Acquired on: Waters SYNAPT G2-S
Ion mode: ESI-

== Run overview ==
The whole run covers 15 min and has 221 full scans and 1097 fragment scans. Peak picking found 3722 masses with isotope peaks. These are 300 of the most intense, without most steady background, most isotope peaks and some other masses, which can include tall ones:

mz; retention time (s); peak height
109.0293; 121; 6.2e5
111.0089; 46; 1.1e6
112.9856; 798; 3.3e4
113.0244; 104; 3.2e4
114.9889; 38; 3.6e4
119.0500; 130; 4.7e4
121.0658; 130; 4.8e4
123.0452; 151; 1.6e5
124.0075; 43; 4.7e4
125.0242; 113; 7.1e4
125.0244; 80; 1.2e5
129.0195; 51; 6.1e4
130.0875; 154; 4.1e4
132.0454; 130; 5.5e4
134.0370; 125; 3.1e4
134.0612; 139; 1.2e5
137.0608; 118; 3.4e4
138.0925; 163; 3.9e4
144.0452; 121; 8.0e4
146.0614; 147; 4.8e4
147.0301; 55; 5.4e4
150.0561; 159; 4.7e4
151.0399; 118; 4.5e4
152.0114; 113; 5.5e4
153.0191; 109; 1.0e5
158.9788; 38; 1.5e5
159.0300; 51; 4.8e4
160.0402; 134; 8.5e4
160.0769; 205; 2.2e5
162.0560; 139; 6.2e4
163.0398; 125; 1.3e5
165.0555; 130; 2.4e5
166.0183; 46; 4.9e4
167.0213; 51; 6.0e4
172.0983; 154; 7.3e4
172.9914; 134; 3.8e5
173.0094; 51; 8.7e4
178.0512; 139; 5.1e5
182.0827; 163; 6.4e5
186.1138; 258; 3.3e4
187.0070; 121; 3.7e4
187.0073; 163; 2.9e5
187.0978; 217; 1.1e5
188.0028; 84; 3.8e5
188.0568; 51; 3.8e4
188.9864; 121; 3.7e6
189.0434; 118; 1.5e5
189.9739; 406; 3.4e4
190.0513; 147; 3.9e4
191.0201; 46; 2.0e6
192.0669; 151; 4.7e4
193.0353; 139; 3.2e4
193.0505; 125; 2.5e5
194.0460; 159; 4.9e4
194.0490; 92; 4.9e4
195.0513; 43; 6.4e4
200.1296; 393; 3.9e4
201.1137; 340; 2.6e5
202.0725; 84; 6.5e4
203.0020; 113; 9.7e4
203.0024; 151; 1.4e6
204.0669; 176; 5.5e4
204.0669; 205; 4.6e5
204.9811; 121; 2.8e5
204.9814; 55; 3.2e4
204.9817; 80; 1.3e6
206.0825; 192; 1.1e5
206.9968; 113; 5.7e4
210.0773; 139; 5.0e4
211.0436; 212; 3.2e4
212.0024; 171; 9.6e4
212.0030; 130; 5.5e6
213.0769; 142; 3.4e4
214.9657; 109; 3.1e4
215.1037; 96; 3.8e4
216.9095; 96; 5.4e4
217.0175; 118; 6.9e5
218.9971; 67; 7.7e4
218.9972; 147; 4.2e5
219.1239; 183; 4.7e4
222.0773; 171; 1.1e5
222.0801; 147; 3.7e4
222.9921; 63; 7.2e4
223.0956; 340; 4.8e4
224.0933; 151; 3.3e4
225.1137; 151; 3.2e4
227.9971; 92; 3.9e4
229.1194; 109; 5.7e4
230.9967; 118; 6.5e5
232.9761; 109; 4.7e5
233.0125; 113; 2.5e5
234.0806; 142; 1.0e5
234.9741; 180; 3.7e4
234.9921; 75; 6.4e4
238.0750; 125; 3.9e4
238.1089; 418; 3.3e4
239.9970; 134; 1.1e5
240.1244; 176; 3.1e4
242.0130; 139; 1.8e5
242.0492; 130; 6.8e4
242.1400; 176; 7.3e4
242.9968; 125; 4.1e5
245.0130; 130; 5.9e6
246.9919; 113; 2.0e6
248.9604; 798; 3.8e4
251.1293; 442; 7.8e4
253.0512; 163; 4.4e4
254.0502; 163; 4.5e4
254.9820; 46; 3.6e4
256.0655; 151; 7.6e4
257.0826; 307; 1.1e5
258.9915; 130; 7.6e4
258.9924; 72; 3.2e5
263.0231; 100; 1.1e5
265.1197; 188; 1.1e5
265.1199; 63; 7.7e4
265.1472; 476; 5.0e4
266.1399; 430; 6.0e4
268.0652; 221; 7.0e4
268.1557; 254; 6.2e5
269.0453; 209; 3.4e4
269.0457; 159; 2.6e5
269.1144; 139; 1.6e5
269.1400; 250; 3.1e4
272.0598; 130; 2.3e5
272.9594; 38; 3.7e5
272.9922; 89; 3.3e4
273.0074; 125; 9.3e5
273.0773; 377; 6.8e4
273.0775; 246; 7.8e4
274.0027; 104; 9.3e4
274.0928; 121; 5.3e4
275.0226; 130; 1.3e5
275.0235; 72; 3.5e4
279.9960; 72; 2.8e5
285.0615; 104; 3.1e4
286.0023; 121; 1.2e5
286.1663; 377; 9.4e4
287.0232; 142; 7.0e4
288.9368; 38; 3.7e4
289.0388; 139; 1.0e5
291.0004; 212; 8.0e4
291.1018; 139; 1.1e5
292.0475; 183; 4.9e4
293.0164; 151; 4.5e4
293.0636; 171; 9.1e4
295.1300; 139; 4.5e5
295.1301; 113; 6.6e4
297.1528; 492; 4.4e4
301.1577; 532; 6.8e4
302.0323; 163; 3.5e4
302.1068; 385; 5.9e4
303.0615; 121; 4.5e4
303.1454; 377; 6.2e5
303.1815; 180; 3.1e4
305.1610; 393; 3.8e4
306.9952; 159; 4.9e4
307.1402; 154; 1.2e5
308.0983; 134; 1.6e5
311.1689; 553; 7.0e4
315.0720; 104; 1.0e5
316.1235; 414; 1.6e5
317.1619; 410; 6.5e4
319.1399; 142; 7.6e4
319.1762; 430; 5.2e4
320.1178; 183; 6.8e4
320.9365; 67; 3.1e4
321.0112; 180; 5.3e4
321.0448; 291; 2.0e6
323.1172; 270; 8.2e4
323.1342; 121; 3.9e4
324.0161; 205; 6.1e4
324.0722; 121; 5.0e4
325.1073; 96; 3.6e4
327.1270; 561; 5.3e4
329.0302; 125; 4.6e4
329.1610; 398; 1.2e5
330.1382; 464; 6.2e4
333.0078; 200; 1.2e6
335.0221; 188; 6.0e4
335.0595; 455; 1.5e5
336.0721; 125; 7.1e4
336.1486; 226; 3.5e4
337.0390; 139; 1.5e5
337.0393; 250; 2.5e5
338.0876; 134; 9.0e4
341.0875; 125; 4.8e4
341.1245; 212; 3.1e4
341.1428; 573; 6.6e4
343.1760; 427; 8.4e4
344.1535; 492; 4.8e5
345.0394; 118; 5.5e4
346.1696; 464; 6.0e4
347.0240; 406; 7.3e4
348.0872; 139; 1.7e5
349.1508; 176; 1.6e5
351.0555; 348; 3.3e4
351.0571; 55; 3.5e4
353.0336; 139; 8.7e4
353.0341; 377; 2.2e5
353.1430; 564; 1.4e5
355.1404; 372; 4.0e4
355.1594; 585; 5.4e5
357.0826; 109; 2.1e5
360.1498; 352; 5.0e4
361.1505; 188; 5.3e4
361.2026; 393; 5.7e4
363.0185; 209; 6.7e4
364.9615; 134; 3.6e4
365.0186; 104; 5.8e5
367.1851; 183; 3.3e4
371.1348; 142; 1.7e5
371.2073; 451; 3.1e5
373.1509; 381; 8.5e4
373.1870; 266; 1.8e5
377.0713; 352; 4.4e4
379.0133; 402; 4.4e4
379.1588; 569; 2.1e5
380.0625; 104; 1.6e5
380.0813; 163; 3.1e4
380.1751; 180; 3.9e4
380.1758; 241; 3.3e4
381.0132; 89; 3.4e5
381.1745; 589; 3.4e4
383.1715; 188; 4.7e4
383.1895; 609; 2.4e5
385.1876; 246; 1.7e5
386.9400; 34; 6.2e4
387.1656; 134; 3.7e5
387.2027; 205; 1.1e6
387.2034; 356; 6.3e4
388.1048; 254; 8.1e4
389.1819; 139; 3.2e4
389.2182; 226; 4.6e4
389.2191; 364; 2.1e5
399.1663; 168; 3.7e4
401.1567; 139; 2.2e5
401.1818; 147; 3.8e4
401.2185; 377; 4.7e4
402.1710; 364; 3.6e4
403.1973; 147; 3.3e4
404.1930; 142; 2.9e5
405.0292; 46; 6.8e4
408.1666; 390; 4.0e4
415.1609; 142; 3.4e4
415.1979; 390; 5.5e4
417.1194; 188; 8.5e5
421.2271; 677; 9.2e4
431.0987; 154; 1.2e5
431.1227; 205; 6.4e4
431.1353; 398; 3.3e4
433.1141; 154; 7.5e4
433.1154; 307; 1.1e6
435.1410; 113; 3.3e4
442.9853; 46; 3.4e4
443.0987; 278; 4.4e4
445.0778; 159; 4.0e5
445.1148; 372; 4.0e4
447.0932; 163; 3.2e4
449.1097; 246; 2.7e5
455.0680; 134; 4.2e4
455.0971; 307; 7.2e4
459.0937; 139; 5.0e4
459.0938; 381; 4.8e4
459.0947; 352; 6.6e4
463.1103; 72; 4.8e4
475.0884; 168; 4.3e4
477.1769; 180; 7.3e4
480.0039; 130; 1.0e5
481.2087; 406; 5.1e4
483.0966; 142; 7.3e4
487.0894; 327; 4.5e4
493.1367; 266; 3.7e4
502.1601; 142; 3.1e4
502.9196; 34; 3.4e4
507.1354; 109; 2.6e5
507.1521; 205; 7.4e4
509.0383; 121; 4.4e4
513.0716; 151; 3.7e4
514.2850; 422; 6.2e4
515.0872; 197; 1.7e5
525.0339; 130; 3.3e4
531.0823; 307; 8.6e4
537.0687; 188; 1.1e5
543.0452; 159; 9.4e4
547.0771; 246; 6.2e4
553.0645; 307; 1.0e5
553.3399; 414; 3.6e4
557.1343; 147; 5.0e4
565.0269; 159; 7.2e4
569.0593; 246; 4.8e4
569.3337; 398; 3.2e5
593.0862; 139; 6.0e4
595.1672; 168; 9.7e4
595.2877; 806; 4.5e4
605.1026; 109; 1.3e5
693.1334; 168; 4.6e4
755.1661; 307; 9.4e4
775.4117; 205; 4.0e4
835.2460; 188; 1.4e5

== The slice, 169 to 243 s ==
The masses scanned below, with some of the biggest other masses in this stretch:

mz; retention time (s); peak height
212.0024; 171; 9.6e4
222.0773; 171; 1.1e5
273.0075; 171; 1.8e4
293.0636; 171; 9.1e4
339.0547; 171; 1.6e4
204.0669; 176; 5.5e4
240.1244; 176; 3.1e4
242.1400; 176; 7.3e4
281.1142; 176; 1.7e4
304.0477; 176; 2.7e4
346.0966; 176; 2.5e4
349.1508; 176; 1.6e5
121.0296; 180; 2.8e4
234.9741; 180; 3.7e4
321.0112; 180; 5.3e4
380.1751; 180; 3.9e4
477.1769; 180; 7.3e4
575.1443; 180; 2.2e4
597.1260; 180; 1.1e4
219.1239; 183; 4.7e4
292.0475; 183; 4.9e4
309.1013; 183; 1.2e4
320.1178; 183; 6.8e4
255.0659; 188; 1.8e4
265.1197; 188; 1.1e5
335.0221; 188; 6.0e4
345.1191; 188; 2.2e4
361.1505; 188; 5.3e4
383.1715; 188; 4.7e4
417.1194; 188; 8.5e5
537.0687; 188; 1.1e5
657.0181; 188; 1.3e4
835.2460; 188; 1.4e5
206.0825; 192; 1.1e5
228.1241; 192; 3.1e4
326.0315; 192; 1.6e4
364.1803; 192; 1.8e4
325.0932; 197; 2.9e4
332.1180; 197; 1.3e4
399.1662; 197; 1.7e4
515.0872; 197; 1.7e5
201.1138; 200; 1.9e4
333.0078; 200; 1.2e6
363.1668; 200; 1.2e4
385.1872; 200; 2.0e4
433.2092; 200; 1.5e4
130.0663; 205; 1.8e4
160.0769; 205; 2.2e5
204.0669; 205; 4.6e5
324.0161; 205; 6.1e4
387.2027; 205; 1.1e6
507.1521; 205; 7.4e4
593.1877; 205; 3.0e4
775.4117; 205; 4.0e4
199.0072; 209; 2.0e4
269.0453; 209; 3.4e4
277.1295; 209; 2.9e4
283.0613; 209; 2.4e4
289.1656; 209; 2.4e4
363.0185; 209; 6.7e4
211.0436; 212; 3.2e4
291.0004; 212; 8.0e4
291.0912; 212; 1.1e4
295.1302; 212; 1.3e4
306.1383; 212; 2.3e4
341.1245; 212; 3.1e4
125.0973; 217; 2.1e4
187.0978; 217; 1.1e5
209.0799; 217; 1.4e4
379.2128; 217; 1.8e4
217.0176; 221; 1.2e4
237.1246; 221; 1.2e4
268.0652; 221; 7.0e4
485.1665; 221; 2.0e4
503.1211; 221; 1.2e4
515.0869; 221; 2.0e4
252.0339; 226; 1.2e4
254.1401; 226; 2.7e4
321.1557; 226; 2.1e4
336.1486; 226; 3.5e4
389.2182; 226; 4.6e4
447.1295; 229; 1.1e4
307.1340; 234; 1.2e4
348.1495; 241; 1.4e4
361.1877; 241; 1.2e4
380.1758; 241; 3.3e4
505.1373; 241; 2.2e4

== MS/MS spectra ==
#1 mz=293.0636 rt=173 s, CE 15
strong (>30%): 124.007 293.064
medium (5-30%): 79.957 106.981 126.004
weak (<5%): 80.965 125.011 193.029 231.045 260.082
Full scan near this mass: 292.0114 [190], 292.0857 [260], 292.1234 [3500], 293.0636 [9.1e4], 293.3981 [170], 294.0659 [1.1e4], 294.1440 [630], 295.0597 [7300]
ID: Likely formula C10H18N2O4S2 ([M-H]-, ion C10H17N2O4S2-). Estimated probability 0.84. Class: Carboxylic acids and derivatives.
Fragment ions: 106.981 C2H3O3S- | 124.007 C2H6NO3S- | 231.045 C8H11N2O4S- (C2H6S lost) | 293.064 C10H17N2O4S2- (precursor)
Chance of each structure for C10H18N2O4S2 [M-H]-: CCC(C)C1=NC(C(=O)NCCS(=O)(=O)O)CS1, p=0.41 | not listed, p=0.59

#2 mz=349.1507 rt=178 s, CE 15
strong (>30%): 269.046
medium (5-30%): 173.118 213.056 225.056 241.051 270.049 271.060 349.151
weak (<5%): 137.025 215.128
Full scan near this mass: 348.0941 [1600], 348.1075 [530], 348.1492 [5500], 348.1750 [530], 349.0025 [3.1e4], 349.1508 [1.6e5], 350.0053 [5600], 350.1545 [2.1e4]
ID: Tentative formulas, best first: C16H21N4O5-, score 0.16. Losses from the precursor: C6H8O6 to 173.118.

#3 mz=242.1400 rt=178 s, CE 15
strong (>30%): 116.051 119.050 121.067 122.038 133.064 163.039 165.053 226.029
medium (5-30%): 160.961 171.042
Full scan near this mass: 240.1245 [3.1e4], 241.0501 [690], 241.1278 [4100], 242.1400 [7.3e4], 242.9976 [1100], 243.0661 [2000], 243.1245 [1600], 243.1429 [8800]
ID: Ion formula probably C12H20NO4-. Much of the strong signal is not assigned to this ion.

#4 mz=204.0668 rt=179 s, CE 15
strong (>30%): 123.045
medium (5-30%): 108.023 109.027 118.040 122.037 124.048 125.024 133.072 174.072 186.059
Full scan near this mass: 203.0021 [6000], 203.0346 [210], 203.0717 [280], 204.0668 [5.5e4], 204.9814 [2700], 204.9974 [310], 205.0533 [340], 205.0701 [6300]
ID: Likely formula C11H11NO3 ([M-H]-, ion C11H10NO3-). Estimated probability 0.81.
Fragment ions: 123.045 C7H7O2- (C4H3NO lost) | 125.024 C6H5O3- (C5H5N lost)

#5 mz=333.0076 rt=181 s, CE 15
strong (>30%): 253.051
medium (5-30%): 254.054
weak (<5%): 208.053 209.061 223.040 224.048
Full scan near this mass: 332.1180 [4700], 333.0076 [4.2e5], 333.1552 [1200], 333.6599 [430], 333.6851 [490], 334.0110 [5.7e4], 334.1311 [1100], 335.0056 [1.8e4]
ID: Likely formula C15H10O7S ([M-H]-, ion C15H9O7S-). Estimated probability 0.99. Class: Isoflavonoids.
Fragment ions: 253.051 C15H9O4- (SO3 lost)

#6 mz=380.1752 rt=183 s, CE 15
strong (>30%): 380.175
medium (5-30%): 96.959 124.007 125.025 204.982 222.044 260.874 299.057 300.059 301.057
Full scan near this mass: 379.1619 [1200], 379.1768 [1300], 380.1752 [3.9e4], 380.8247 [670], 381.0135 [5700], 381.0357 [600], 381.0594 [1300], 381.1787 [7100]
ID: Tentative formulas, best first: C16H30NO7S-, score 0.26.

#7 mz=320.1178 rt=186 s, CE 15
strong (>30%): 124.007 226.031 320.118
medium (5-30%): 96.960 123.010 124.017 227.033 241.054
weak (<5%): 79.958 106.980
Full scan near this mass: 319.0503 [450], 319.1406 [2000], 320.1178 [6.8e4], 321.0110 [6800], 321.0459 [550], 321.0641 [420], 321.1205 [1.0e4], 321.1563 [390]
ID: Tentative formulas, best first: C15H19N3O3P-, score 0.13.

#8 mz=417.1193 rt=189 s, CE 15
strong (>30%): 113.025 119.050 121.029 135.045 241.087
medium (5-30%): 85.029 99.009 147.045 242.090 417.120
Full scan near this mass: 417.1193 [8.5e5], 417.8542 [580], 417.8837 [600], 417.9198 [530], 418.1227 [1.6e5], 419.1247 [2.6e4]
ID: Tentatively Equol 7-O-glucuronide, O=C(O)C1OC(Oc2ccc3c(c2)OCC(c2ccc(O)cc2)C3)C(O)C(O)C1O or a related isomer (C21H22O9, [M-H]-). Estimated probability 0.50.
Fragment ions: 85.029 C4H5O2- | 99.009 C4H3O3- | 113.025 C5H5O3- | 119.050 C8H7O- | 121.029 C7H5O2- | 135.045 C8H7O2- | 147.045 C9H7O2- | 241.087 C15H13O3- | 417.120 C21H21O9- (precursor)

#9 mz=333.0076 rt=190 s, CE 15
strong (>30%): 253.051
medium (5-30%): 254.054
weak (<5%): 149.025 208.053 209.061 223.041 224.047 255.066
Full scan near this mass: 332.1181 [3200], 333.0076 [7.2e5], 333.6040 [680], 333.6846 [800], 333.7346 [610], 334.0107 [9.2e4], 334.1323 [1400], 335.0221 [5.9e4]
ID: Likely formula C15H10O7S ([M-H]-, ion C15H9O7S-). Estimated probability 0.99. Class: Isoflavonoids.
Fragment ions: 253.051 C15H9O4- (SO3 lost)

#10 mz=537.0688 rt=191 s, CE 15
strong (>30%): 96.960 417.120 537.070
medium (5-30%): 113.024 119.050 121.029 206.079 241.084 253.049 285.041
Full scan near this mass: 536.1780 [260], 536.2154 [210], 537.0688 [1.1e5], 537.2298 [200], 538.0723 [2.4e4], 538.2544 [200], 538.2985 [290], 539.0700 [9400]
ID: Tentative formulas, best first: C17H22N4O12PS-, score 0.75. If right, neutral C17H23N4O12PS, [M-H]-. If C17H22N4O12PS-: fragments: 417.120 C15H22N4O8P-, 113.024 C5H5O3-, 96.960 HO4S-.

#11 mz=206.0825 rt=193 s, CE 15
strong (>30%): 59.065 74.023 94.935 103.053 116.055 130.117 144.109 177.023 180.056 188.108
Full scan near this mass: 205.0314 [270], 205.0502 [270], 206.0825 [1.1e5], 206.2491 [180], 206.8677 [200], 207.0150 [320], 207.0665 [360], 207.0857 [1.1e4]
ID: Ion formula probably C11H12NO3-. This scan alone may not settle the call. Much of the strong signal is not assigned to this ion.

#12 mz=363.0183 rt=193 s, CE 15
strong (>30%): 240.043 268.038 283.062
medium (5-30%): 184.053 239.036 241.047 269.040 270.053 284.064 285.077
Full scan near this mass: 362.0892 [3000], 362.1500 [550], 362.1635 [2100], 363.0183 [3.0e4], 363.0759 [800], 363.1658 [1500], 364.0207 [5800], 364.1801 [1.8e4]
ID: Likely formula C16H12O8S ([M-H]-, ion C16H11O8S-). Estimated probability 0.96.
Fragment ions: 283.062 C16H11O5- (SO3 lost)

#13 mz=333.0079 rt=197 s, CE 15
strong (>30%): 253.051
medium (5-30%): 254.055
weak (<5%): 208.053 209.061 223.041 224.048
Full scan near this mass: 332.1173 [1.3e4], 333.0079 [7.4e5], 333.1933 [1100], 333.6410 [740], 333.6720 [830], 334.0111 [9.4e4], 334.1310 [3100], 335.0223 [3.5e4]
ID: Likely formula C15H10O7S ([M-H]-, ion C15H9O7S-). Estimated probability 0.99. Class: Isoflavonoids.
Fragment ions: 253.051 C15H9O4- (SO3 lost)

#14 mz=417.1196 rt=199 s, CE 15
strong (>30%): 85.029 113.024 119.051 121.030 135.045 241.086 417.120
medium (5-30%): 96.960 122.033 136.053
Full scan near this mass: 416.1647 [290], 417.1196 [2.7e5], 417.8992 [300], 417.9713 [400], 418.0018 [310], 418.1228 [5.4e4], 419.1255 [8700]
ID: Likely formula C21H22O9 ([M-H]-, ion C21H21O9-). Estimated probability 0.94.
Fragment ions: 85.029 C4H5O2- | 113.024 C5H5O3- | 119.051 C8H7O- | 121.030 C7H5O2- | 135.045 C8H7O2- | 241.086 C15H13O3- | 417.120 C21H21O9- (precursor)

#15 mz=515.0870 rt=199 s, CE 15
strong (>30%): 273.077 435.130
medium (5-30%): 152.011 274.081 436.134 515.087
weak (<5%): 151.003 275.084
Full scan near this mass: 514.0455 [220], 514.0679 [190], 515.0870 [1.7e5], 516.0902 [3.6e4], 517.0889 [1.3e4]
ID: Tentative formulas, best first: C21H25O11P2-, score 0.55. If right, neutral C21H26O11P2, [M-H]-.

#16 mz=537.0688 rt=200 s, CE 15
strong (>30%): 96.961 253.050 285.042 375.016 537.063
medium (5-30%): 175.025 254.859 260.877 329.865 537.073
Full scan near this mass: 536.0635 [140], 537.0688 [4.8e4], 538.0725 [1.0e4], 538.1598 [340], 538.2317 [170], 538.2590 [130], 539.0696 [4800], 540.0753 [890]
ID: Losses from the precursor: C6H10O5 to 375.016.

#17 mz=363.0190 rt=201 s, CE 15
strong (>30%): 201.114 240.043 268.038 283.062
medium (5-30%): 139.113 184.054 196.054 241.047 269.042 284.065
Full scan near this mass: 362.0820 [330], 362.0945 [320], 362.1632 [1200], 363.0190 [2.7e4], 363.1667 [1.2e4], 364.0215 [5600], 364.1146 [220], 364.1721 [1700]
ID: Likely formula C16H12O8S ([M-H]-, ion C16H11O8S-). Estimated probability 0.95.
Fragment ions: 283.062 C16H11O5- (SO3 lost)

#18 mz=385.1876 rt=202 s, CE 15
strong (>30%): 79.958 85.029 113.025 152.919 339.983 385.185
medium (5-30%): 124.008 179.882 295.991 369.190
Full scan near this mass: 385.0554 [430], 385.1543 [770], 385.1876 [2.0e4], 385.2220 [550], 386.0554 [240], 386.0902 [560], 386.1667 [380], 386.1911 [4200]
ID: Composition C19H29O8-; not identified further. This scan alone may not settle the call. Much of the strong signal is not assigned to this ion.

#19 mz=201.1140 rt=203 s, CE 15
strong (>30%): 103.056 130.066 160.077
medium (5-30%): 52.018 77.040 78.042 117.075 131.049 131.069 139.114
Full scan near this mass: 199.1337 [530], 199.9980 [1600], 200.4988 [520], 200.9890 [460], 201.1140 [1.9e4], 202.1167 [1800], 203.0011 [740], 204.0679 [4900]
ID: Tentative formulas, best first: C11H13N4-, score 0.80. If C11H13N4-: assigned product ions: 130.066 C9H8N-, 103.056 C8H7-, 77.040 C6H5-, 52.018 C3H2N-.

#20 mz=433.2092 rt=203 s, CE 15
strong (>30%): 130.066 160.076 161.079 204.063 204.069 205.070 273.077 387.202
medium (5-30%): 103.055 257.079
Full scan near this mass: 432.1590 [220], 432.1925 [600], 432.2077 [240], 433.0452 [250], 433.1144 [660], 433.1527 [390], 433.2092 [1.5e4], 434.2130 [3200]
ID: Composition C20H33O10-; not identified further. Another ion of the same compound would help confirm this. Much of the strong signal is not assigned to this ion.

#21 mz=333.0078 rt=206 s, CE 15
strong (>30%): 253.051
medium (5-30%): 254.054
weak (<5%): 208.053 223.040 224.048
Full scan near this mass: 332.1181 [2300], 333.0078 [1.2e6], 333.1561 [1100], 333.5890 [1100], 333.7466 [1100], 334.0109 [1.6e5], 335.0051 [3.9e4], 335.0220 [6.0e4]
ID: Likely formula C15H10O7S ([M-H]-, ion C15H9O7S-). Estimated probability 0.99. Class: Isoflavonoids.
Fragment ions: 253.051 C15H9O4- (SO3 lost)

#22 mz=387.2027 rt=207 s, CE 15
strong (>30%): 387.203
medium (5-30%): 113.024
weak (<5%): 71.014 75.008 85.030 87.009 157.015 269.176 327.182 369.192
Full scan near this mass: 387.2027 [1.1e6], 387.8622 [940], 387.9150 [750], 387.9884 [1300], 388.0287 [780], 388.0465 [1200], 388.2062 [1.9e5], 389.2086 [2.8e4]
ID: Composition C19H31O8-; not identified further. Estimated probability 1.00.
Fragment ions: 71.014 C3H3O2- | 75.008 C2H3O3- | 85.030 C4H5O2- | 87.009 C3H3O3- | 113.024 C5H5O3- | 157.015 C6H5O5- | 269.176 C15H25O4- | 327.182 C17H27O6- (C2H4O2 lost) | 369.192 C19H29O7- (H2O lost) | 387.203 C19H31O8- (precursor)

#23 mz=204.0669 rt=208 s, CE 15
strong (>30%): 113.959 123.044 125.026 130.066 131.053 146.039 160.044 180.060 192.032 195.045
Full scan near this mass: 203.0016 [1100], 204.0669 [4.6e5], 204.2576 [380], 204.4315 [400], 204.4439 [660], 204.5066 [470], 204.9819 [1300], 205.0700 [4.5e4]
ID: Composition C11H10NO3-; not identified further. This scan alone may not settle the call. Much of the strong signal is not assigned to this ion.

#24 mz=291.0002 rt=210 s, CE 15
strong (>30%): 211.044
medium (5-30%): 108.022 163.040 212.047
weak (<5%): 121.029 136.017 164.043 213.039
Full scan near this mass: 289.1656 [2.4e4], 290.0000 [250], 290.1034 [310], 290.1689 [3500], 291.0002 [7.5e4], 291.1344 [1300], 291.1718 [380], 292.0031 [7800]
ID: Likely formula C10H12O6S2 ([M-H]-, ion C10H11O6S2-). Estimated probability 1.00. Class: Organooxygen compounds.
Fragment ions: 163.040 C9H7O3- | 211.044 C10H11O3S- (SO3 lost)
Chance of each structure for C10H12O6S2 [M-H]-: CSCCC(=O)c1ccc(O)c(OS(=O)(=O)O)c1 (in silico), p=0.14 | CSCCC(=O)c1ccc(OS(=O)(=O)O)c(O)c1 (in silico), p=0.06 | not listed, p=0.80

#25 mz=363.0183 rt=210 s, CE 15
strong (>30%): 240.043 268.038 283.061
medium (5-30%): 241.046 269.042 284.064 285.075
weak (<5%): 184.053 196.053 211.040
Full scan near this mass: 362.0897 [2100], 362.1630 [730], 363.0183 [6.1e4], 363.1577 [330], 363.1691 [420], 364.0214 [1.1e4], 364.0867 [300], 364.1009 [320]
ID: Likely formula C16H12O8S ([M-H]-, ion C16H11O8S-). Estimated probability 0.99.
Fragment ions: 211.040 C13H7O3- | 283.061 C16H11O5- (SO3 lost)

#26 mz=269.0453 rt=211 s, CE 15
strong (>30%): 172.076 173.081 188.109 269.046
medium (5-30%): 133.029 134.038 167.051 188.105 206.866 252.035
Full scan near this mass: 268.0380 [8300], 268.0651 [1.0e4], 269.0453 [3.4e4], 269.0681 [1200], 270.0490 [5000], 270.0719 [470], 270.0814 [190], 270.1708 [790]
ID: Ion formula probably C15H9O5-. Much of the strong signal is not assigned to this ion.

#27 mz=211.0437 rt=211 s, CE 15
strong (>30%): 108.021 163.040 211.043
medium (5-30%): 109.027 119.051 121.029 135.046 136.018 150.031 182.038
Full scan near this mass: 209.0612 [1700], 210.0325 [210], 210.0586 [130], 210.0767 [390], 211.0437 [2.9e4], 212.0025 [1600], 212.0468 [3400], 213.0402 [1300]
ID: Comes out with scan 24, whose fragments include this mass, so it may be a piece broken off in the ion source. Without that clue: Ion formula probably C10H11O3S-. Estimated probability 0.81.
Fragment ions: 119.051 C8H7O- (C2H4O2S lost) | 121.029 C7H5O2- (C3H6OS lost) | 135.046 C8H7O2- (C2H4OS lost) | 163.040 C9H7O3- (CH4S lost) | 211.043 C10H11O3S- (precursor)

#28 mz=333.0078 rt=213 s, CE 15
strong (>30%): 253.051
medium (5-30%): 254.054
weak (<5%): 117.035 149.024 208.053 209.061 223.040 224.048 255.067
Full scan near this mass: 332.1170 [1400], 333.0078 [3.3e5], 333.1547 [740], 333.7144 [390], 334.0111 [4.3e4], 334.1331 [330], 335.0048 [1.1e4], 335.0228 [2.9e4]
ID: Likely formula C15H10O7S ([M-H]-, ion C15H9O7S-). Estimated probability 0.99. Class: Isoflavonoids.
Fragment ions: 253.051 C15H9O4- (SO3 lost)

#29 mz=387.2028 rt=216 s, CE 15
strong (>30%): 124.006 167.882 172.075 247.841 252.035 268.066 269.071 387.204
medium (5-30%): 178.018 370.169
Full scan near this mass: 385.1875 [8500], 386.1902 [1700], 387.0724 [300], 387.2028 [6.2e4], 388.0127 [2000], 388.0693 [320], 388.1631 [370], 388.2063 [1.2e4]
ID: Composition C19H31O8-; not identified further. This scan alone may not settle the call. Much of the strong signal is not assigned to this ion.

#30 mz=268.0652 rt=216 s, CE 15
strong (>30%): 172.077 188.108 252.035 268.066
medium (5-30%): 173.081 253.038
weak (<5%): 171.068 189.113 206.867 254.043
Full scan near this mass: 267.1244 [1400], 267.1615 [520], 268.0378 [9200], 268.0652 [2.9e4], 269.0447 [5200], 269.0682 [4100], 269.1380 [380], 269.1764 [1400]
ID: Likely formula C12H15NO4S ([M-H]-, ion C12H14NO4S-). Estimated probability 0.86.
Fragment ions: 172.077 C11H10NO- (CH4O3S lost) | 188.108 C12H14NO- (SO3 lost) | 252.035 C11H10NO4S- (CH4 lost) | 268.066 C12H14NO4S- (precursor)

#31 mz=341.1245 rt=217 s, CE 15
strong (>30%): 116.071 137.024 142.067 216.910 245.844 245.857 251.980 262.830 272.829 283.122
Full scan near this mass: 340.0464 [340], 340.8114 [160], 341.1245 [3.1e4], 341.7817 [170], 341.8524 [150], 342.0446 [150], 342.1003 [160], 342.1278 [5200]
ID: Ion formula probably C16H21O8-. Much of the strong signal is not assigned to this ion.

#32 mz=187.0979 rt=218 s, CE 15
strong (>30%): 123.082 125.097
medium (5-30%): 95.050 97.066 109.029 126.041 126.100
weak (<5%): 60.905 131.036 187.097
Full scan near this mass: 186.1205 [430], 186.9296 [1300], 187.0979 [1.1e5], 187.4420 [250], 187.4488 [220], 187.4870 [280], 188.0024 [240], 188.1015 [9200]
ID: Formula C9H16O4, ion [M-H]-. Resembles Azelaic acid (O=C(O)CCCCCCCC(=O)O) but not peak for peak; possibly an isomer. In shorthand, FA 9:1;O2. (Fatty Acyls).
Fragment ions: 95.050 C6H7O- (C3H8O3 lost) | 97.066 C6H9O- (C3H6O3 lost) | 123.082 C8H11O- (CH2O2 + H2O lost) | 125.097 C8H13O- (CH2O3 lost) | 187.097 C9H15O4- (precursor)

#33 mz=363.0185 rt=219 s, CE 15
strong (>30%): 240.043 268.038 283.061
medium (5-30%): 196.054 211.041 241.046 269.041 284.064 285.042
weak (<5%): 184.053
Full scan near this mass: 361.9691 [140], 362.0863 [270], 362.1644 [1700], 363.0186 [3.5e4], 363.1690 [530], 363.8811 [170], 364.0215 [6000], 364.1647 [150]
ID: Likely formula C16H12O8S ([M-H]-, ion C16H11O8S-). Estimated probability 0.97.
Fragment ions: 211.041 C13H7O3- | 283.061 C16H11O5- (SO3 lost) | 285.042 C15H9O6- (CH2O2S lost)

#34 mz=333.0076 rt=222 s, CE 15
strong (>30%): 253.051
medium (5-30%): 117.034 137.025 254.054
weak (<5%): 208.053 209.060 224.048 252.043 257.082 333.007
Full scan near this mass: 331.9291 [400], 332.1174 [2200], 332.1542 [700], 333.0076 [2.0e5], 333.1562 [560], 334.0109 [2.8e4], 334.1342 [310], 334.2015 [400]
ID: Likely formula C15H10O7S ([M-H]-, ion C15H9O7S-). Estimated probability 0.97. Class: Isoflavonoids.
Fragment ions: 117.034 C8H5O- | 137.025 C7H5O3- | 253.051 C15H9O4- (SO3 lost) | 333.007 C15H9O7S- (precursor)

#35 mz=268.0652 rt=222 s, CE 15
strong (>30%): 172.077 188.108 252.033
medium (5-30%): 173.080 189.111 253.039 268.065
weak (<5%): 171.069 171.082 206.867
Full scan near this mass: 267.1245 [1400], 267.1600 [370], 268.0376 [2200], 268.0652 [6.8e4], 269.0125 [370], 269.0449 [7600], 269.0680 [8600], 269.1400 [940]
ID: Likely formula C12H15NO4S ([M-H]-, ion C12H14NO4S-). Estimated probability 0.86.
Fragment ions: 172.077 C11H10NO- (CH4O3S lost) | 188.108 C12H14NO- (SO3 lost) | 252.033 C11H10NO4S- (CH4 lost) | 268.065 C12H14NO4S- (precursor)

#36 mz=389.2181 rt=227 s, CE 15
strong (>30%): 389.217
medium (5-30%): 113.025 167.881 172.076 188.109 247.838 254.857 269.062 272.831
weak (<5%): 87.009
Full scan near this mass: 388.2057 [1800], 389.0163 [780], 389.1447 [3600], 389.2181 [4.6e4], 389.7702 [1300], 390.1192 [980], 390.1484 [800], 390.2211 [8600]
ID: No annotation.

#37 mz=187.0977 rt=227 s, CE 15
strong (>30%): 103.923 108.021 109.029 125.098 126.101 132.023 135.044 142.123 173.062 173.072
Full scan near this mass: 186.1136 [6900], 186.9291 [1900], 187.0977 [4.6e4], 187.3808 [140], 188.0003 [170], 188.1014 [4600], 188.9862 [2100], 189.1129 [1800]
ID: Composition C9H15O4-; not identified further. Much of the strong signal is not assigned to this ion.

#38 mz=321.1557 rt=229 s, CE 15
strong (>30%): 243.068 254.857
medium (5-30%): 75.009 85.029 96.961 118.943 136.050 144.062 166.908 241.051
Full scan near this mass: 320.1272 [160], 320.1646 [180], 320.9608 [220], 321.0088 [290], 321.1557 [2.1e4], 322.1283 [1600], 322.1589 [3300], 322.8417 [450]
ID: Unassigned.

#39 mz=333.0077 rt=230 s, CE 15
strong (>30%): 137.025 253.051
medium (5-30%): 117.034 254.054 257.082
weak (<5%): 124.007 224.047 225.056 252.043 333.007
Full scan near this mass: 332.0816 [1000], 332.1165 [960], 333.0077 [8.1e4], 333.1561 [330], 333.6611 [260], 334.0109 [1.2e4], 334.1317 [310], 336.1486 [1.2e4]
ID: Likely formula C15H10O7S ([M-H]-, ion C15H9O7S-). Estimated probability 0.99.
Fragment ions: 117.034 C8H5O- | 137.025 C7H5O3- | 253.051 C15H9O4- (SO3 lost) | 333.007 C15H9O7S- (precursor)

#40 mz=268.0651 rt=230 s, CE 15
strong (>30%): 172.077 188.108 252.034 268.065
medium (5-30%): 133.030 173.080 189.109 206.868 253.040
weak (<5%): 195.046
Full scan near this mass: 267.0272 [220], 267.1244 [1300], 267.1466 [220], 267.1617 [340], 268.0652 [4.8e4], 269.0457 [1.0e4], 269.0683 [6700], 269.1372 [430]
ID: Likely formula C12H15NO4S ([M-H]-, ion C12H14NO4S-). Estimated probability 0.86.
Fragment ions: 133.030 C8H5O2- | 172.077 C11H10NO- (CH4O3S lost) | 188.108 C12H14NO- (SO3 lost) | 252.034 C11H10NO4S- (CH4 lost) | 268.065 C12H14NO4S- (precursor)

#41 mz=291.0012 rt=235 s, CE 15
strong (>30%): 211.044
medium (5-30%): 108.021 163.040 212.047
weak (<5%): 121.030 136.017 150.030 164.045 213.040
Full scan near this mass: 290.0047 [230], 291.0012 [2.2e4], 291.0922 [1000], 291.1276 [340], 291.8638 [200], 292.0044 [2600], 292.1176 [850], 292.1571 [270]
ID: Likely formula C10H12O6S2 ([M-H]-, ion C10H11O6S2-). Estimated probability 1.00. Class: Organooxygen compounds.
Fragment ions: 121.030 C7H5O2- | 163.040 C9H7O3- | 211.044 C10H11O3S- (SO3 lost) | 213.040 C9H9O6- (CH2S2 lost)
Chance of each structure for C10H12O6S2 [M-H]-: CSCCC(=O)c1ccc(O)c(OS(=O)(=O)O)c1 (in silico), p=0.14 | CSCCC(=O)c1ccc(OS(=O)(=O)O)c(O)c1 (in silico), p=0.06 | not listed, p=0.80

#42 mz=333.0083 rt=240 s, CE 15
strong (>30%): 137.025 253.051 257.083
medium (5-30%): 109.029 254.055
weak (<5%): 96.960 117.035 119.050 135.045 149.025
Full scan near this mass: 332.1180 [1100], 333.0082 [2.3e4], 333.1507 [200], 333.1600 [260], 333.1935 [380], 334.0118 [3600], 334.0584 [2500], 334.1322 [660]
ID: Likely formula C15H10O7S ([M-H]-, ion C15H9O7S-). Estimated probability 0.99.
Fragment ions: 137.025 C7H5O3- | 253.051 C15H9O4- (SO3 lost)

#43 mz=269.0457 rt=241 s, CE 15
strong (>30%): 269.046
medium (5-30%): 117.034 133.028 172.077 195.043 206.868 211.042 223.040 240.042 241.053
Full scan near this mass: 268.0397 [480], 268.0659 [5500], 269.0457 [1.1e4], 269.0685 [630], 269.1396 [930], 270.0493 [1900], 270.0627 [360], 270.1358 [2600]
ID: Composition C15H9O5-; not identified further.

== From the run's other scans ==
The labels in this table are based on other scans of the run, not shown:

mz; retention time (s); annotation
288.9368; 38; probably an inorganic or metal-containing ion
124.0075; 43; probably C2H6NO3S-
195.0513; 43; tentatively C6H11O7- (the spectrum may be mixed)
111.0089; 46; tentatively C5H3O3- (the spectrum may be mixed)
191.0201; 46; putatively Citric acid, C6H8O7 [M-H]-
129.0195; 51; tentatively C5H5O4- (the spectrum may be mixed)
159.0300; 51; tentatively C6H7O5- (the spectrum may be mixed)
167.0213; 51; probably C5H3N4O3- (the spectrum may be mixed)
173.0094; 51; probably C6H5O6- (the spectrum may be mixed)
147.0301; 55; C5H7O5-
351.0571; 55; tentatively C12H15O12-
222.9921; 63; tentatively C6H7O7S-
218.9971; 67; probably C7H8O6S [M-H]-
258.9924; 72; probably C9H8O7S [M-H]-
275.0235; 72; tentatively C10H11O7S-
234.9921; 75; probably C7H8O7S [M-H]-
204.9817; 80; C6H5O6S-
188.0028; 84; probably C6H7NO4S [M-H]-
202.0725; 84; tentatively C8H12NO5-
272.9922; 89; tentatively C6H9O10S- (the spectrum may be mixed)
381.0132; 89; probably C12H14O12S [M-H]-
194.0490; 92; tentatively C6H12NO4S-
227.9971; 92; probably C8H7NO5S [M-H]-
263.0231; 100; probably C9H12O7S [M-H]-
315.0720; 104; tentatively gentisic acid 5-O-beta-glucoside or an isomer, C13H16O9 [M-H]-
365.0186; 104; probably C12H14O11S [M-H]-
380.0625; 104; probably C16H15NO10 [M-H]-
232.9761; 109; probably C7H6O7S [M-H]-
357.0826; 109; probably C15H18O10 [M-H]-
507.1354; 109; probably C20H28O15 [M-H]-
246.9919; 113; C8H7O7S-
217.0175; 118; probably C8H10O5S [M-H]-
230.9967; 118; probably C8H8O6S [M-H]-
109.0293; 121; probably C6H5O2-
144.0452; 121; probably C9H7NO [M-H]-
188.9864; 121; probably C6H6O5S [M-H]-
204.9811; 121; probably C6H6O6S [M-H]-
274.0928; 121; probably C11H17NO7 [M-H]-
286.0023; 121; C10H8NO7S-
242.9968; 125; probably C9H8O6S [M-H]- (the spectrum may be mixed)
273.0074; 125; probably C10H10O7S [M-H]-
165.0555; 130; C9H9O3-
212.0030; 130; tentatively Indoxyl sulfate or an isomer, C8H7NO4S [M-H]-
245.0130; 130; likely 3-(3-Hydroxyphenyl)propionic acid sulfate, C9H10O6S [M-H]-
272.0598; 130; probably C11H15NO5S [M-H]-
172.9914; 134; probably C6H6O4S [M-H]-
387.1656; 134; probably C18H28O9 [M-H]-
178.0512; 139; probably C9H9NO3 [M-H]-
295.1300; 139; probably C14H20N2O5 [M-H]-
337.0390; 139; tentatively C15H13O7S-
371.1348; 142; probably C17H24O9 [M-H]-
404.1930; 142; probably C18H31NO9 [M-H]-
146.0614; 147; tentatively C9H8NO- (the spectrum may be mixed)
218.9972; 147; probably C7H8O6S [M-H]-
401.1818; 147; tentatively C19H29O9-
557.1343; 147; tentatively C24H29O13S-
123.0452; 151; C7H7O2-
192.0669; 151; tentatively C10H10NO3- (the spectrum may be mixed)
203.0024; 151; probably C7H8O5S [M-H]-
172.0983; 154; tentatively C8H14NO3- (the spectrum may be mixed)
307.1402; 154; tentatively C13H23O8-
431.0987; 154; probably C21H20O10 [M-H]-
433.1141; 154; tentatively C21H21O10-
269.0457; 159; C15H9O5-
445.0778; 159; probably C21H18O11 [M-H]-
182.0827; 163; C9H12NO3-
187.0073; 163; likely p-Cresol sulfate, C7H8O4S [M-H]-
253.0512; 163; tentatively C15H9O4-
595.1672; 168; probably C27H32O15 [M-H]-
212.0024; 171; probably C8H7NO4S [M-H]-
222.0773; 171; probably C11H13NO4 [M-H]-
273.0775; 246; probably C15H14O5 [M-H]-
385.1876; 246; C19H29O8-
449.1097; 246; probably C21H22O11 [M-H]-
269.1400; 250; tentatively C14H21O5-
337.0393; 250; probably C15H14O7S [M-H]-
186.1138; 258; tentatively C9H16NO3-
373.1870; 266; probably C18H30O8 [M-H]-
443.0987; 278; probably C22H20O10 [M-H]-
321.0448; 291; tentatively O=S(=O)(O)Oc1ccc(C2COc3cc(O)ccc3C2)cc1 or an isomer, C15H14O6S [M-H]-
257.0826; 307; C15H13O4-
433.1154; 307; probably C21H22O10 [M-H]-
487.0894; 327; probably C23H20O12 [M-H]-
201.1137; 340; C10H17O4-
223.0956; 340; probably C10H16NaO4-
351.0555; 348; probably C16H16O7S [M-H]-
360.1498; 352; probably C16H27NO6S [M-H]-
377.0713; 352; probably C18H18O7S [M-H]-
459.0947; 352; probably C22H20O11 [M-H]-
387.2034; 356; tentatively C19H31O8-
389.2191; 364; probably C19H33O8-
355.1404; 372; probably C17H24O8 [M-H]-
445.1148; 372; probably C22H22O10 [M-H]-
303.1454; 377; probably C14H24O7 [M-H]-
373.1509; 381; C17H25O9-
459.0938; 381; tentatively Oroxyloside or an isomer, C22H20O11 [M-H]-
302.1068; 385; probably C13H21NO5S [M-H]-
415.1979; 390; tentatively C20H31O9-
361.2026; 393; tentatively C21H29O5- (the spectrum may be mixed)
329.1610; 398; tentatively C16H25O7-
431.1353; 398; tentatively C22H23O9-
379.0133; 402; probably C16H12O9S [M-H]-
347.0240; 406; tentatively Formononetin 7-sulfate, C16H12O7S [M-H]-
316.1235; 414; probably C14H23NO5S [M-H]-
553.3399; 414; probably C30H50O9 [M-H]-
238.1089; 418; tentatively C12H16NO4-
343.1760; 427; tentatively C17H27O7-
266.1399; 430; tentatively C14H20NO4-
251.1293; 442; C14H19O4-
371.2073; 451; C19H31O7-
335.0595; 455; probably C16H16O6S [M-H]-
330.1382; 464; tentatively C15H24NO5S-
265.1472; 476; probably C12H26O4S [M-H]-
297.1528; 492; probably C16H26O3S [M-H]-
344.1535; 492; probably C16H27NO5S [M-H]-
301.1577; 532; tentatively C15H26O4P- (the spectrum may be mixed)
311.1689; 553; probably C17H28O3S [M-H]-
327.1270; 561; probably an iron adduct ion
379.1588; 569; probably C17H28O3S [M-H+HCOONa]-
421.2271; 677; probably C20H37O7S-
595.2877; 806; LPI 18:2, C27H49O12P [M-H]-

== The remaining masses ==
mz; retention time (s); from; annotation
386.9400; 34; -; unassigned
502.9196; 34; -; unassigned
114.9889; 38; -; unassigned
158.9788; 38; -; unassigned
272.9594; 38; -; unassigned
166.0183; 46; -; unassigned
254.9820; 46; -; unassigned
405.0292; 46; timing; probably [2M+Na-2H]- of the molecule that gives 191.0201 (putatively Citric acid)
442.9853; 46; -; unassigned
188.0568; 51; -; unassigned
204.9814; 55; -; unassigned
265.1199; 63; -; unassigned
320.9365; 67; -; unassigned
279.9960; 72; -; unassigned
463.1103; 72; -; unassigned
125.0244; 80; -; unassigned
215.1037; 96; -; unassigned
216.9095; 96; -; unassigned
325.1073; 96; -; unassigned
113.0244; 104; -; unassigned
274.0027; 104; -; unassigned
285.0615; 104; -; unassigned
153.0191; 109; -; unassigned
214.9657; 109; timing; probably [M-H-H2O]- of the molecule that gives 232.9761 (C7H6O7S)
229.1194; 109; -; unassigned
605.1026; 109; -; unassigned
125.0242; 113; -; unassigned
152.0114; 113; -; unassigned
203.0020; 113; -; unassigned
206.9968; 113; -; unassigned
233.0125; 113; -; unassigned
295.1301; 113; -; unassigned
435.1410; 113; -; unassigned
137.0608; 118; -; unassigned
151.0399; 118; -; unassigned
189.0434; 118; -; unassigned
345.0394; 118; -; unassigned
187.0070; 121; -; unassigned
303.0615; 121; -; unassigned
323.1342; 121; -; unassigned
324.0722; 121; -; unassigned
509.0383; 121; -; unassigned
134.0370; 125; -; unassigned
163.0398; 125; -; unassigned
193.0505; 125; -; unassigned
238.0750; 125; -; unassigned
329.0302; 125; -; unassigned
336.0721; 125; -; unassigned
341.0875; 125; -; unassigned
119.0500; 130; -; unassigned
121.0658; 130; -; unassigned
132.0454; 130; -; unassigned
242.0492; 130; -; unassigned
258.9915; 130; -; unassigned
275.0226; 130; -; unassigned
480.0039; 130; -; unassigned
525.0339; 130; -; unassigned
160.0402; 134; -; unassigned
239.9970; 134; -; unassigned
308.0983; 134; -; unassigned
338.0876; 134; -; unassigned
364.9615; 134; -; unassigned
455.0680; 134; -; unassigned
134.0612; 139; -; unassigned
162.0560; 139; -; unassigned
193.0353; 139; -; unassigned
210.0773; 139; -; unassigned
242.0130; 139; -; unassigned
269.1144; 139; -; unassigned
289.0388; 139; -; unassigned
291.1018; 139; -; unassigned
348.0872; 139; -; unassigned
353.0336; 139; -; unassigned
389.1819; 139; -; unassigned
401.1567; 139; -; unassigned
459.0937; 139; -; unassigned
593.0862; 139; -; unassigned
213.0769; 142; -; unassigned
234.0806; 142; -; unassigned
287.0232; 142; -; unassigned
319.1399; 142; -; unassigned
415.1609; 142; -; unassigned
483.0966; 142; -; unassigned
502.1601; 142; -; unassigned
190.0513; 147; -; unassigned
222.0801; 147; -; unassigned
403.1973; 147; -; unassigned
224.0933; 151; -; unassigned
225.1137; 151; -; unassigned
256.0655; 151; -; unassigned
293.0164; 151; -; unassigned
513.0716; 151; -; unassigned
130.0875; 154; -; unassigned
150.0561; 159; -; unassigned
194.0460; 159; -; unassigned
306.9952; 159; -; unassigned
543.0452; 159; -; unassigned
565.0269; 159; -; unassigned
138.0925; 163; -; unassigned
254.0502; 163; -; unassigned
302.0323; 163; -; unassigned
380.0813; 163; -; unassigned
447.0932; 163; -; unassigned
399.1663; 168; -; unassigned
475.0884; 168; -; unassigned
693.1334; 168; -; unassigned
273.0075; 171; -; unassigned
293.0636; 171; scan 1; probably C10H18N2O4S2 [M-H]-
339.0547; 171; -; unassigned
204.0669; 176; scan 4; probably C11H11NO3 [M-H]-
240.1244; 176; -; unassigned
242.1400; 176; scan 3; tentatively C12H20NO4- (the spectrum may be mixed)
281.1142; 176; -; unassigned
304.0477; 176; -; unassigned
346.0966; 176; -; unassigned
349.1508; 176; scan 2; unassigned
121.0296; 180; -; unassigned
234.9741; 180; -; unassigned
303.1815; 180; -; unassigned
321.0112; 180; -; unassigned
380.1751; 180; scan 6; unassigned
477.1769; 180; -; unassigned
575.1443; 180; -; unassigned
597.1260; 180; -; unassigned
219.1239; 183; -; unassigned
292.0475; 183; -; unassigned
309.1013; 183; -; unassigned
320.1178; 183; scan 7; unassigned
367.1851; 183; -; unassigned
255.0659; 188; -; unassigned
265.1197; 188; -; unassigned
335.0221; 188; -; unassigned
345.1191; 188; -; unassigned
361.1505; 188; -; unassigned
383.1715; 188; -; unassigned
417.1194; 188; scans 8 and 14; tentatively Equol 7-O-glucuronide or an isomer, C21H22O9 [M-H]-
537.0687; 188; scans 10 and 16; unassigned
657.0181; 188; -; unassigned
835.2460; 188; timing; probably [2M-H]- of the molecule that gives 417.1194 (tentatively Equol 7-O-glucuronide or an isomer)
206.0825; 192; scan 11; tentatively C11H12NO3- (the spectrum may be mixed)
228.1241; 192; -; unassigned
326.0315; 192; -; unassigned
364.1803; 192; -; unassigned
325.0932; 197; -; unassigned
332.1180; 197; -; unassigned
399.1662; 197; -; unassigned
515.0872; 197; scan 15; unassigned
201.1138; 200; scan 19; unassigned
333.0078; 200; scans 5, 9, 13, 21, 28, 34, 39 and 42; probably C15H10O7S [M-H]-
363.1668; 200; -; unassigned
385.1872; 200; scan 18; probably C19H29O8- (the spectrum may be mixed)
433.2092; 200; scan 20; probably C20H33O10- (the spectrum may be mixed)
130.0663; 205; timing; probably an in-source fragment of the molecule that gives 204.0669 (C11H10NO3-)
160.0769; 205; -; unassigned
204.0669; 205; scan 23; probably C11H10NO3- (the spectrum may be mixed)
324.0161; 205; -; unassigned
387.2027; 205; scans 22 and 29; C19H31O8-
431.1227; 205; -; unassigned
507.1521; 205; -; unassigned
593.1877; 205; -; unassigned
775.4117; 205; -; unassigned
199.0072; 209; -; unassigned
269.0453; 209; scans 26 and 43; tentatively C15H9O5- (the spectrum may be mixed)
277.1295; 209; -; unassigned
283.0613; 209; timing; probably an in-source fragment of the molecule that gives 363.0185 (C16H12O8S)
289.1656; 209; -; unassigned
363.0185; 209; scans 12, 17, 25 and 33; probably C16H12O8S [M-H]-
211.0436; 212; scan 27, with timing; C10H11O3S-, probably an in-source fragment of the molecule that gives 291.0004 (C10H12O6S2)
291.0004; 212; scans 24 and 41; probably C10H12O6S2 [M-H]-
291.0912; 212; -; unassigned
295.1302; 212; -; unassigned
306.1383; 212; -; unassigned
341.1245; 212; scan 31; tentatively C16H21O8- (the spectrum may be mixed)
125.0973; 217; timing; probably an in-source fragment of the molecule that gives 187.0978 (tentatively Azelaic acid or an isomer)
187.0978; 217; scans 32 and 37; tentatively Azelaic acid or an isomer, C9H16O4 [M-H]-
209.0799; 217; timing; probably [M+Na-2H]- of the molecule that gives 187.0978 (tentatively Azelaic acid or an isomer)
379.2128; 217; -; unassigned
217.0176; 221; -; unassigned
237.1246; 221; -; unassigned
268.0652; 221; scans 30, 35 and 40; probably C12H15NO4S [M-H]-
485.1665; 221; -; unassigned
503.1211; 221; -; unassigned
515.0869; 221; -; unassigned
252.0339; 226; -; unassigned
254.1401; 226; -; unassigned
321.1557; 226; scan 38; unassigned
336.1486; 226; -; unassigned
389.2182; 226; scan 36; unassigned
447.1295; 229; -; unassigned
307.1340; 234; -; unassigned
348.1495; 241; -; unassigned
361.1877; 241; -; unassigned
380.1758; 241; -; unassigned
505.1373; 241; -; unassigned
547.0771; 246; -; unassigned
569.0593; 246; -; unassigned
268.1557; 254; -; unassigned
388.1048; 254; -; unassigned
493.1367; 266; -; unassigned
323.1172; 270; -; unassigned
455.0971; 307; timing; probably [M+Na-2H]- of the molecule that gives 433.1154 (C21H22O10)
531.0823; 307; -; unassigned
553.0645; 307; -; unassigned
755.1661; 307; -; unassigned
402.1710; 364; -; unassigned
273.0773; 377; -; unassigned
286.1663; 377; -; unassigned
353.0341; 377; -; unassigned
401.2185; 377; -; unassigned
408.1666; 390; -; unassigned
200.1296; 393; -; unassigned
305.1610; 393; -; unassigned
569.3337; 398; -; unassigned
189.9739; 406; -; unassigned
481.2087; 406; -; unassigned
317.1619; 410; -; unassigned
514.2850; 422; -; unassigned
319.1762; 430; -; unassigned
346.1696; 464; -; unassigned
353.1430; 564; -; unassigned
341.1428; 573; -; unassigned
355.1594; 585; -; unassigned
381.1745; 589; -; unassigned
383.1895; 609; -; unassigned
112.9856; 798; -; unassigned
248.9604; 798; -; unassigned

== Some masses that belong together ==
- At 46 s, 2 masses probably come from one molecule, putatively Citric acid (C6H8O7): 191.0201 [M-H]- and 405.0292 [2M+Na-2H]-.
- At 109 s, 2 masses probably come from one molecule, C7H6O7S: 232.9761 [M-H]- and 214.9657 [M-H-H2O]-.
- At 188 s, 2 masses probably come from one molecule, tentatively Equol 7-O-glucuronide or an isomer (C21H22O9): 417.1194 [M-H]- and 835.2460 [2M-H]-.
- At 209 s, 2 masses probably come from one molecule, C16H12O8S: 363.0185 [M-H]- and 283.0613 fragment.
- At 212 s, 2 masses probably come from one molecule, C10H12O6S2: 291.0004 [M-H]- and 211.0436 fragment.
- At 217 s, 3 masses probably come from one molecule, tentatively Azelaic acid or an isomer (C9H16O4): 187.0978 [M-H]-, 209.0799 [M+Na-2H]- and 125.0973 fragment.
- At 307 s, 2 masses probably come from one molecule, C21H22O10: 433.1154 [M-H]- and 455.0971 [M+Na-2H]-.